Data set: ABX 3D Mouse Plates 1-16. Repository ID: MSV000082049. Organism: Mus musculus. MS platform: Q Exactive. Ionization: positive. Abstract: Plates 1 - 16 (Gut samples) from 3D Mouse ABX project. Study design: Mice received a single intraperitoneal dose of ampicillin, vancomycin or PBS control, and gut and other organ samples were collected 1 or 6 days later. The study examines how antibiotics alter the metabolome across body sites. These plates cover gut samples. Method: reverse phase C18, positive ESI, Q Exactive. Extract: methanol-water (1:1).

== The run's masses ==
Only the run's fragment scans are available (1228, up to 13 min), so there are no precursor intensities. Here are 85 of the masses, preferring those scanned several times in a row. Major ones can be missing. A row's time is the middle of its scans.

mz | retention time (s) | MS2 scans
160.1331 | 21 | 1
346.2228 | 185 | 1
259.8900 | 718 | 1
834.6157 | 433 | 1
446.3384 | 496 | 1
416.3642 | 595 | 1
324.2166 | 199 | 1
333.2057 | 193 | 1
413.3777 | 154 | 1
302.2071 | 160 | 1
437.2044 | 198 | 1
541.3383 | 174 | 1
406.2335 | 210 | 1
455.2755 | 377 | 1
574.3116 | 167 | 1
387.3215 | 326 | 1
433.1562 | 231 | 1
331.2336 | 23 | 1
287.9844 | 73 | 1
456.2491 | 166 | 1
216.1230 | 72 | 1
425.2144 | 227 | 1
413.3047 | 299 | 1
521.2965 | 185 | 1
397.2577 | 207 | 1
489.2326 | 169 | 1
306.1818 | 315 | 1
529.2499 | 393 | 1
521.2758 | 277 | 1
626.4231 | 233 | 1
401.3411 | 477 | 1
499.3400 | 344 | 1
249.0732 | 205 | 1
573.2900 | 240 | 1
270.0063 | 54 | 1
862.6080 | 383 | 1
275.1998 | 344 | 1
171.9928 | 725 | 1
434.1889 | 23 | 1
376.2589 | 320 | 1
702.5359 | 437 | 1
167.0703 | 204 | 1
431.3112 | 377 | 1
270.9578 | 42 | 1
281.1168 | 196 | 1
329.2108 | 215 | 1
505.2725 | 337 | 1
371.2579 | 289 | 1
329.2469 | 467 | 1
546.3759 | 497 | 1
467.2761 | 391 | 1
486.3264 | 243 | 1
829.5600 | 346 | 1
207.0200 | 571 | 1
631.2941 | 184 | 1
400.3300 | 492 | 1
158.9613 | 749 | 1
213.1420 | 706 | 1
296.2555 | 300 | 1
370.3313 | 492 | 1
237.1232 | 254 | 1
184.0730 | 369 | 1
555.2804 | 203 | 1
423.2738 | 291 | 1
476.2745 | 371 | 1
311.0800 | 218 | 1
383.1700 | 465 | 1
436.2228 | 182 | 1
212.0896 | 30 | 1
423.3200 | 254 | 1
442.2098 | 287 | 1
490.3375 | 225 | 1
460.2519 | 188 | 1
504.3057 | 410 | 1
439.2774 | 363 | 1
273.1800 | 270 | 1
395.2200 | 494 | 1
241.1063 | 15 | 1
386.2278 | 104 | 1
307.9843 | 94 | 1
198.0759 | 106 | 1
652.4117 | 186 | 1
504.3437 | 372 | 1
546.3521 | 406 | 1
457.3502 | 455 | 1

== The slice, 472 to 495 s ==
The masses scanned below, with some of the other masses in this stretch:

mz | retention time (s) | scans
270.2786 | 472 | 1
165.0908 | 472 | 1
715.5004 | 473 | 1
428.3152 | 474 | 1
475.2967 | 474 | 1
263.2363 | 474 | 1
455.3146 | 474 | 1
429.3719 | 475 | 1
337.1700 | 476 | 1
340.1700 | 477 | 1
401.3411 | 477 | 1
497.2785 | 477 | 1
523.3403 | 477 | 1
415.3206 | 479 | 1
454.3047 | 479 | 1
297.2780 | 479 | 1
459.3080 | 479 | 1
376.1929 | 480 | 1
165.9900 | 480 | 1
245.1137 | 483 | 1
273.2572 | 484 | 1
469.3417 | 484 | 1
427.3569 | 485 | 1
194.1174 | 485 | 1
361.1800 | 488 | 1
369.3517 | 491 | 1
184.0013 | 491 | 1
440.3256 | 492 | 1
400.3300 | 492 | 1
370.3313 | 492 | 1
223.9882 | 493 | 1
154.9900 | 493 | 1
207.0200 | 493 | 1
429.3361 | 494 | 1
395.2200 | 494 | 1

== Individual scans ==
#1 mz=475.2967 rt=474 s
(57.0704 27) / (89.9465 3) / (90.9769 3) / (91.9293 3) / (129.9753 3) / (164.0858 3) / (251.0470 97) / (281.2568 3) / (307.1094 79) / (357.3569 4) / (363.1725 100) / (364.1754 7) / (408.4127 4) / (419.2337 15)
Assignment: Tentatively bis(2,4-ditert-butylphenyl) hydrogen phosphate, CC(C)(C)c1ccc(OP(=O)(O)Oc2ccc(C(C)(C)C)cc2C(C)(C)C)c(C(C)(C)C)c1 (C28H43O4P, [M+H]+). (p = 0.58).
Assigned peaks:
- 419.2337 C24H36O4P+ loss of C4H8
- 363.1725 C20H28O4P+
- 307.1094 C16H20O4P+
- 251.0470 C12H12O4P+
- 57.0704 C4H9+
Structure candidates for C28H43O4P [M+H]+, most likely first:
- 58% bis(2,4-ditert-butylphenyl) hydrogen phosphate, CC(C)(C)c1ccc(OP(=O)(O)Oc2ccc(C(C)(C)C)cc2C(C)(C)C)c(C(C)(C)C)c1
- 42% not listed

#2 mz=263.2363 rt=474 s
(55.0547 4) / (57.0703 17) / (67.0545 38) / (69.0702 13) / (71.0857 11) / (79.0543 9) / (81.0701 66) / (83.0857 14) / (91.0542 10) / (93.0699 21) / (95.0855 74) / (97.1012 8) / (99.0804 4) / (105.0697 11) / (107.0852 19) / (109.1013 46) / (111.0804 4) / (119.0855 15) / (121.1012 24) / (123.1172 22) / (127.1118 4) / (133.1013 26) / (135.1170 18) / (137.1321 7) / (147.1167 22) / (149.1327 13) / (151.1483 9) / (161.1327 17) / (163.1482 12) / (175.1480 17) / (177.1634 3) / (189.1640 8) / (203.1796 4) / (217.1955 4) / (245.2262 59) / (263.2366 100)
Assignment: Ion formula C18H31O+; adduct and structure open. (p = 1.00).
Assigned peaks:
- 263.2366 precursor
- 245.2262 C18H29+ loss of H2O
- 217.1955 C16H25+ loss of C2H6O
- 203.1796 C15H23+ loss of C3H8O
- 189.1640 C14H21+ loss of C4H10O
- 177.1634 C13H21+ loss of C5H10O
- 175.1480 C13H19+ loss of C5H12O
- 163.1482 C12H19+
- 161.1327 C12H17+
- 151.1483 C11H19+
- 149.1327 C11H17+
- 147.1167 C11H15+
- 137.1321 C10H17+
- 135.1170 C10H15+
- 133.1013 C10H13+
- 127.1118 C8H15O+
- 123.1172 C9H15+
- 121.1012 C9H13+
- 119.0855 C9H11+
- 111.0804 C7H11O+
- 109.1013 C8H13+
- 107.0852 C8H11+
- 105.0697 C8H9+
- 99.0804 C6H11O+
- 97.1012 C7H13+
- 95.0855 C7H11+
- 93.0699 C7H9+
- 91.0542 C7H7+
- 83.0857 C6H11+
- 81.0701 C6H9+
- 79.0543 C6H7+
- 71.0857 C5H11+
- 69.0702 C5H9+
- 67.0545 C5H7+
- 57.0703 C4H9+
- 55.0547 C4H7+

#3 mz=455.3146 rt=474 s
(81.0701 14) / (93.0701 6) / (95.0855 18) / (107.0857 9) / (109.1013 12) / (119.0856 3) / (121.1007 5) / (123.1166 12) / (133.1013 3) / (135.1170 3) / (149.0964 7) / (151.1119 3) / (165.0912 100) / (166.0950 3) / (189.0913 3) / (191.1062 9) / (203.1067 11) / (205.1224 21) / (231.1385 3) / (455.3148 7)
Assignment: [M+H]+ of C29H42O4; a weak lead is 13'-carboxy-alpha-tocotrienol, CC(=CCCC(C)=CCCC1(C)CCc2c(C)c(O)c(C)c(C)c2O1)CCC=C(C)C(=O)O or something close to it. (p = 0.52). Class: Prenol lipids.
Assigned peaks:
- 455.3148 precursor
- 205.1224 C13H17O2+
- 203.1067 C13H15O2+
- 191.1062 C12H15O2+
- 165.0912 C10H13O2+
- 149.0964 C10H13O+
- 123.1166 C9H15+
- 121.1007 C9H13+
- 109.1013 C8H13+
- 107.0857 C8H11+
- 95.0855 C7H11+
- 93.0701 C7H9+
- 81.0701 C6H9+
Structure candidates for C29H42O4 [M+H]+, most likely first:
- 36% 13'-carboxy-alpha-tocotrienol, CC(=CCCC(C)=CCCC1(C)CCc2c(C)c(O)c(C)c(C)c2O1)CCC=C(C)C(=O)O
- 7% CC(=CCCC1(C)CCc2cc(O)c(C)c(C)c2O1)CCC=C(C)CC(C)C=C(C)C(=O)O
- 57% not listed

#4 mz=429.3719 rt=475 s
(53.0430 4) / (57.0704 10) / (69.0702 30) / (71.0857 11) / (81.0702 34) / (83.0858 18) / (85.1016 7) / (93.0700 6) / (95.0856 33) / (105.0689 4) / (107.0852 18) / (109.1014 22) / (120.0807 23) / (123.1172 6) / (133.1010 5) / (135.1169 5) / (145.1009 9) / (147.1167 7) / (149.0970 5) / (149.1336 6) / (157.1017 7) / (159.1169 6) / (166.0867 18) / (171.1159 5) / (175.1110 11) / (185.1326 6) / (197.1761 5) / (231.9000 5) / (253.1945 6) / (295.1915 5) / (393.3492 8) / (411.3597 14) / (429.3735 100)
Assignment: Candidate ion formulas, none certain: C29H49O2+ 0.94. If C29H49O2+: fragments: 185.1326 C14H17+, 175.1110 C12H15O+, 159.1169 C12H15+, 157.1017 C12H13+, 149.0970 C10H13O+, 147.1167 C11H15+, 145.1009 C11H13+, 135.1169 C10H15+, 133.1010 C10H13+, 123.1172 C9H15+, 109.1014 C8H13+, 107.0852 C8H11+, 95.0856 C7H11+, 93.0700 C7H9+, 85.1016 C6H13+, 83.0858 C6H11+, 81.0702 C6H9+, 71.0857 C5H11+, 69.0702 C5H9+, 57.0704 C4H9+.

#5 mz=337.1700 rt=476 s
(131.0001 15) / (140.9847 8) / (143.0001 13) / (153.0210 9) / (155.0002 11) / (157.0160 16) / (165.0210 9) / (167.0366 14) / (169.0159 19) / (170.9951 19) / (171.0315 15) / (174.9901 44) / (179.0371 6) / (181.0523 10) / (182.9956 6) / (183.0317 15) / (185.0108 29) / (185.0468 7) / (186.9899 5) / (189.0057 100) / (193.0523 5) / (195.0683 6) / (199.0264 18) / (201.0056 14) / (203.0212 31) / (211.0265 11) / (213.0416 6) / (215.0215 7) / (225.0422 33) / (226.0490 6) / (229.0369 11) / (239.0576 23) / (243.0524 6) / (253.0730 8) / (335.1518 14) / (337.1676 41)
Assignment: Likely nickel adduct ion: NiC15H35O2S+. (p = 0.66)

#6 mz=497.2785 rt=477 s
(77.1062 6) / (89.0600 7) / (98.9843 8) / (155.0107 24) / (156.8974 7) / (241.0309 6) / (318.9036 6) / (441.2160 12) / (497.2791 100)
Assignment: Elutes with scan 1, and the two masses fit one molecule, C28H43O4P, as [M+H]+ there and [M+Na]+ here. The ion is then C28H43NaO4P+.

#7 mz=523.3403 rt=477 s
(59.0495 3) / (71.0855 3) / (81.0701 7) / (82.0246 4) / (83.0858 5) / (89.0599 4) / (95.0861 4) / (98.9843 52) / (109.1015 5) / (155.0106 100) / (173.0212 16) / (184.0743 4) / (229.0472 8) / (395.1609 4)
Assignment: Likely formula C26H51O8P ([M+H]+, ion C26H52O8P+). (p = 0.74).
Assigned peaks:
- 229.0472 C6H14O7P+
- 173.0212 C3H10O6P+
- 155.0106 C3H8O5P+
- 109.1015 C8H13+
- 98.9843 H4O4P+
- 95.0861 C7H11+
- 89.0599 C4H9O2+
- 83.0858 C6H11+
- 81.0701 C6H9+

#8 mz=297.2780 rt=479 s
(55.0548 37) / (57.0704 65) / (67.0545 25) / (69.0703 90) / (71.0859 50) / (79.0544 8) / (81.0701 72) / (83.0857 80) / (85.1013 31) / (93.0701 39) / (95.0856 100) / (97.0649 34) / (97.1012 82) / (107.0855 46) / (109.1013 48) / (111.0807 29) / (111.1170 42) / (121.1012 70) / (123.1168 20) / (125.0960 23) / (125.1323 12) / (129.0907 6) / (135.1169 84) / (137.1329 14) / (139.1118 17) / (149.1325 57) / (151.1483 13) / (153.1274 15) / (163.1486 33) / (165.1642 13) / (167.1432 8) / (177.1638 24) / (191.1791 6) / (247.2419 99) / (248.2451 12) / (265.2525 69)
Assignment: Tentatively the lipid FA 18:1 methyl ester (C19H36O2, [M+H]+). (p = 0.65).
Assigned peaks:
- 265.2525 C18H33O+ loss of CH4O
- 247.2419 C18H31+
- 167.1432 C11H19O+
- 165.1642 C12H21+
- 163.1486 C12H19+
- 153.1274 C10H17O+
- 151.1483 C11H19+
- 149.1325 C11H17+
- 139.1118 C9H15O+
- 137.1329 C10H17+
- 135.1169 C10H15+
- 129.0907 C7H13O2+
- 125.1323 C9H17+
- 125.0960 C8H13O+
- 123.1168 C9H15+
- 121.1012 C9H13+
- 111.1170 C8H15+
- 111.0807 C7H11O+
- 109.1013 C8H13+
- 107.0855 C8H11+
- 97.1012 C7H13+
- 97.0649 C6H9O+
- 95.0856 C7H11+
- 93.0701 C7H9+
- 85.1013 C6H13+
- 83.0857 C6H11+
- 81.0701 C6H9+
- 79.0544 C6H7+
- 71.0859 C5H11+
- 69.0703 C5H9+
- 67.0545 C5H7+
- 57.0704 C4H9+
- 55.0548 C4H7+

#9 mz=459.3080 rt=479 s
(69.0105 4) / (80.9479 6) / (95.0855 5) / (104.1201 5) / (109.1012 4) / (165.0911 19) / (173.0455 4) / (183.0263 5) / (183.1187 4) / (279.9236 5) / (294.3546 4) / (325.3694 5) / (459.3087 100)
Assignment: By mass alone: 109.1012 C8H13+, 95.0855 C7H11+.

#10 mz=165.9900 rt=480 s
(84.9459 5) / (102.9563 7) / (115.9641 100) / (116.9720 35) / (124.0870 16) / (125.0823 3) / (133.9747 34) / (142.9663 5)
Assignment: Reads as inorganic or metal-containing ion. (p = 0.80)

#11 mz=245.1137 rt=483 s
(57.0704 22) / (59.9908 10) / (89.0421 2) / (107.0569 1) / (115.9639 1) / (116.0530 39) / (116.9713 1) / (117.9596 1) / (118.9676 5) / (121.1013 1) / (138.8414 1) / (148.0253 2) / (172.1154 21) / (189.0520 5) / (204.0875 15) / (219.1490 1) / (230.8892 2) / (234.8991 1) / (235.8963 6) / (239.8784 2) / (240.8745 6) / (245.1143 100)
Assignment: Tentative composition C11H21N2S2+. (p = 0.84).
Assigned peaks:
- 245.1143 precursor
- 204.0875 C9H18NS2+ loss of C2H3N
- 189.0520 C7H13N2S2+ loss of C4H8
- 172.1154 C9H18NS+ loss of C2H3NS
- 148.0253 C5H10NS2+ loss of C6H11N
- 116.0530 C5H10NS+
- 89.0421 C4H9S+
- 59.9908 CH2NS+
- 57.0704 C4H9+

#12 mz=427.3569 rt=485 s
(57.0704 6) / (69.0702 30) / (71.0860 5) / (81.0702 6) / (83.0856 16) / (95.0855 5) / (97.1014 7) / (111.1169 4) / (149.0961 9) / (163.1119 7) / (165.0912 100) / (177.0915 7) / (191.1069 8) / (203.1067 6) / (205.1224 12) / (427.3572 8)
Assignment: Likely formula C29H46O2 ([M+H]+, ion C29H47O2+). (p = 0.85). Class: Prenol lipids.
Assigned peaks:
- 427.3572 precursor
- 205.1224 C13H17O2+
- 203.1067 C13H15O2+
- 191.1069 C12H15O2+
- 177.0915 C11H13O2+
- 165.0912 C10H13O2+
- 163.1119 C11H15O+
- 149.0961 C10H13O+
- 111.1169 C8H15+
- 97.1014 C7H13+
- 95.0855 C7H11+
- 83.0856 C6H11+
- 81.0702 C6H9+
- 71.0860 C5H11+
- 69.0702 C5H9+
- 57.0704 C4H9+
Structure candidates for C29H46O2 [M+H]+, most likely first:
- 49% CC(C)=CCCC(C)=CCCC(C)CCCC1(C)CCc2c(C)c(O)c(C)c(C)c2O1
- 51% not listed

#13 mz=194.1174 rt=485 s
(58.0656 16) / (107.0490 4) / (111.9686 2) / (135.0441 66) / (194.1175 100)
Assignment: Tentatively (4-carboxyphenyl)methyl-trimethylazanium, C[N+](C)(C)Cc1ccc(C(=O)O)cc1 (C11H16NO2, [M]+). (p = 0.58).
Assigned peaks:
- 194.1175 precursor
- 135.0441 C8H7O2+ loss of C3H9N
- 107.0490 C7H7O+ loss of C4H9NO
- 58.0656 C3H8N+
Structure candidates for C11H16NO2 [M]+, most likely first:
- 58% (4-carboxyphenyl)methyl-trimethylazanium, C[N+](C)(C)Cc1ccc(C(=O)O)cc1
- 6% (3-carboxyphenyl)methyl-trimethylazanium, C[N+](C)(C)Cc1cccc(C(=O)O)c1
- 36% not listed

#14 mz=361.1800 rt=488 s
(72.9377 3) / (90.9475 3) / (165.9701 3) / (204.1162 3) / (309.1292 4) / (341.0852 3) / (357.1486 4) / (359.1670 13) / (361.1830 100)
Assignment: Likely iron adduct ion: FeC18H31N3O+. A better scan would help confirm this. (p = 0.77)

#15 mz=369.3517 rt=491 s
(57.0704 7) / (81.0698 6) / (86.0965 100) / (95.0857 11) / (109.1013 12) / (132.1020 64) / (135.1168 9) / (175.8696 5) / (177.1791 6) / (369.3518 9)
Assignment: By mass alone: 135.1168 C10H15+, 132.1020 C6H14NO2+, 109.1013 C8H13+, 95.0857 C7H11+, 86.0965 C5H12N+, 81.0698 C6H9+, 57.0704 C4H9+.

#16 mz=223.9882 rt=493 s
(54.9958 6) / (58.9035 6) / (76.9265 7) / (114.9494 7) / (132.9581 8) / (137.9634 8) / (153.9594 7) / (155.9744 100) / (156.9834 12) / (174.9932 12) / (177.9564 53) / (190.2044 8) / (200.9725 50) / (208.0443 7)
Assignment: Reads as inorganic or metal-containing ion. (p = 0.80)

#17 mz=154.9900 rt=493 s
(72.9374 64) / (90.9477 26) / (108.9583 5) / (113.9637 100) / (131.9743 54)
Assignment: Reads as inorganic or metal-containing ion. (p = 0.80)

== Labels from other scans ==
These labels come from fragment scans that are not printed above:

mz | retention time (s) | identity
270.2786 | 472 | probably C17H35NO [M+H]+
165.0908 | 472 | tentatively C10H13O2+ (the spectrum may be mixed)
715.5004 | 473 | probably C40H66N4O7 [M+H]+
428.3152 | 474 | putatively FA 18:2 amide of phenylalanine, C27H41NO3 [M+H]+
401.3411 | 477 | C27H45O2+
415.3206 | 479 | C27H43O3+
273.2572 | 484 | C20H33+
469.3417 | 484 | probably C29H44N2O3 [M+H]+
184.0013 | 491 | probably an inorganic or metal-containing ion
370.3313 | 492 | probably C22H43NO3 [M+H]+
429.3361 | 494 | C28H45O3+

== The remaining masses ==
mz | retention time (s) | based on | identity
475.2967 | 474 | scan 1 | tentatively bis(2,4-ditert-butylphenyl) hydrogen phosphate, C28H43O4P [M+H]+, usually a lab contaminant
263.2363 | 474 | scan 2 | C18H31O+
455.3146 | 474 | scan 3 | tentatively 13'-carboxy-alpha-tocotrienol or an isomer, C29H42O4 [M+H]+
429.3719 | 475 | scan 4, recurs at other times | unknown (perhaps background, or a peak's tail)
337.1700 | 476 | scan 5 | probably a nickel adduct ion
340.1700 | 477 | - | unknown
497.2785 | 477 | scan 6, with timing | probably [M+Na]+ of the molecule that gives 475.2967 (C28H43O4P), usually a lab contaminant
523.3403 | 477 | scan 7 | probably C26H51O8P [M+H]+
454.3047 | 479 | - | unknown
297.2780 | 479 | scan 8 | tentatively FA 18:1 methyl ester, C19H36O2 [M+H]+
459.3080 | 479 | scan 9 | unknown
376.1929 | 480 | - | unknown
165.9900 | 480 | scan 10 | probably an inorganic or metal-containing ion
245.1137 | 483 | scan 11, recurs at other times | tentatively C11H21N2S2+ (perhaps background, or a peak's tail)
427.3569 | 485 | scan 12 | probably C29H46O2 [M+H]+
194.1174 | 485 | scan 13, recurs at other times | tentatively (4-carboxyphenyl)methyl-trimethylazanium, C11H16NO2 [M]+, usually a lab contaminant (perhaps background, or a peak's tail)
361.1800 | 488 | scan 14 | probably an iron adduct ion
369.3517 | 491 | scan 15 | unknown
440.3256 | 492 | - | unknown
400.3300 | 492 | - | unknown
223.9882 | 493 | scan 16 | probably an inorganic or metal-containing ion
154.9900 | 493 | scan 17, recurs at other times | probably an inorganic or metal-containing ion (perhaps background, or a peak's tail)
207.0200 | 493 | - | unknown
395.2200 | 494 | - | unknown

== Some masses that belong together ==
- At 474 s, 2 masses probably come from one molecule, tentatively bis(2,4-ditert-butylphenyl) hydrogen phosphate (C28H43O4P), usually a lab contaminant: 475.2967 [M+H]+ and 497.2785 [M+Na]+.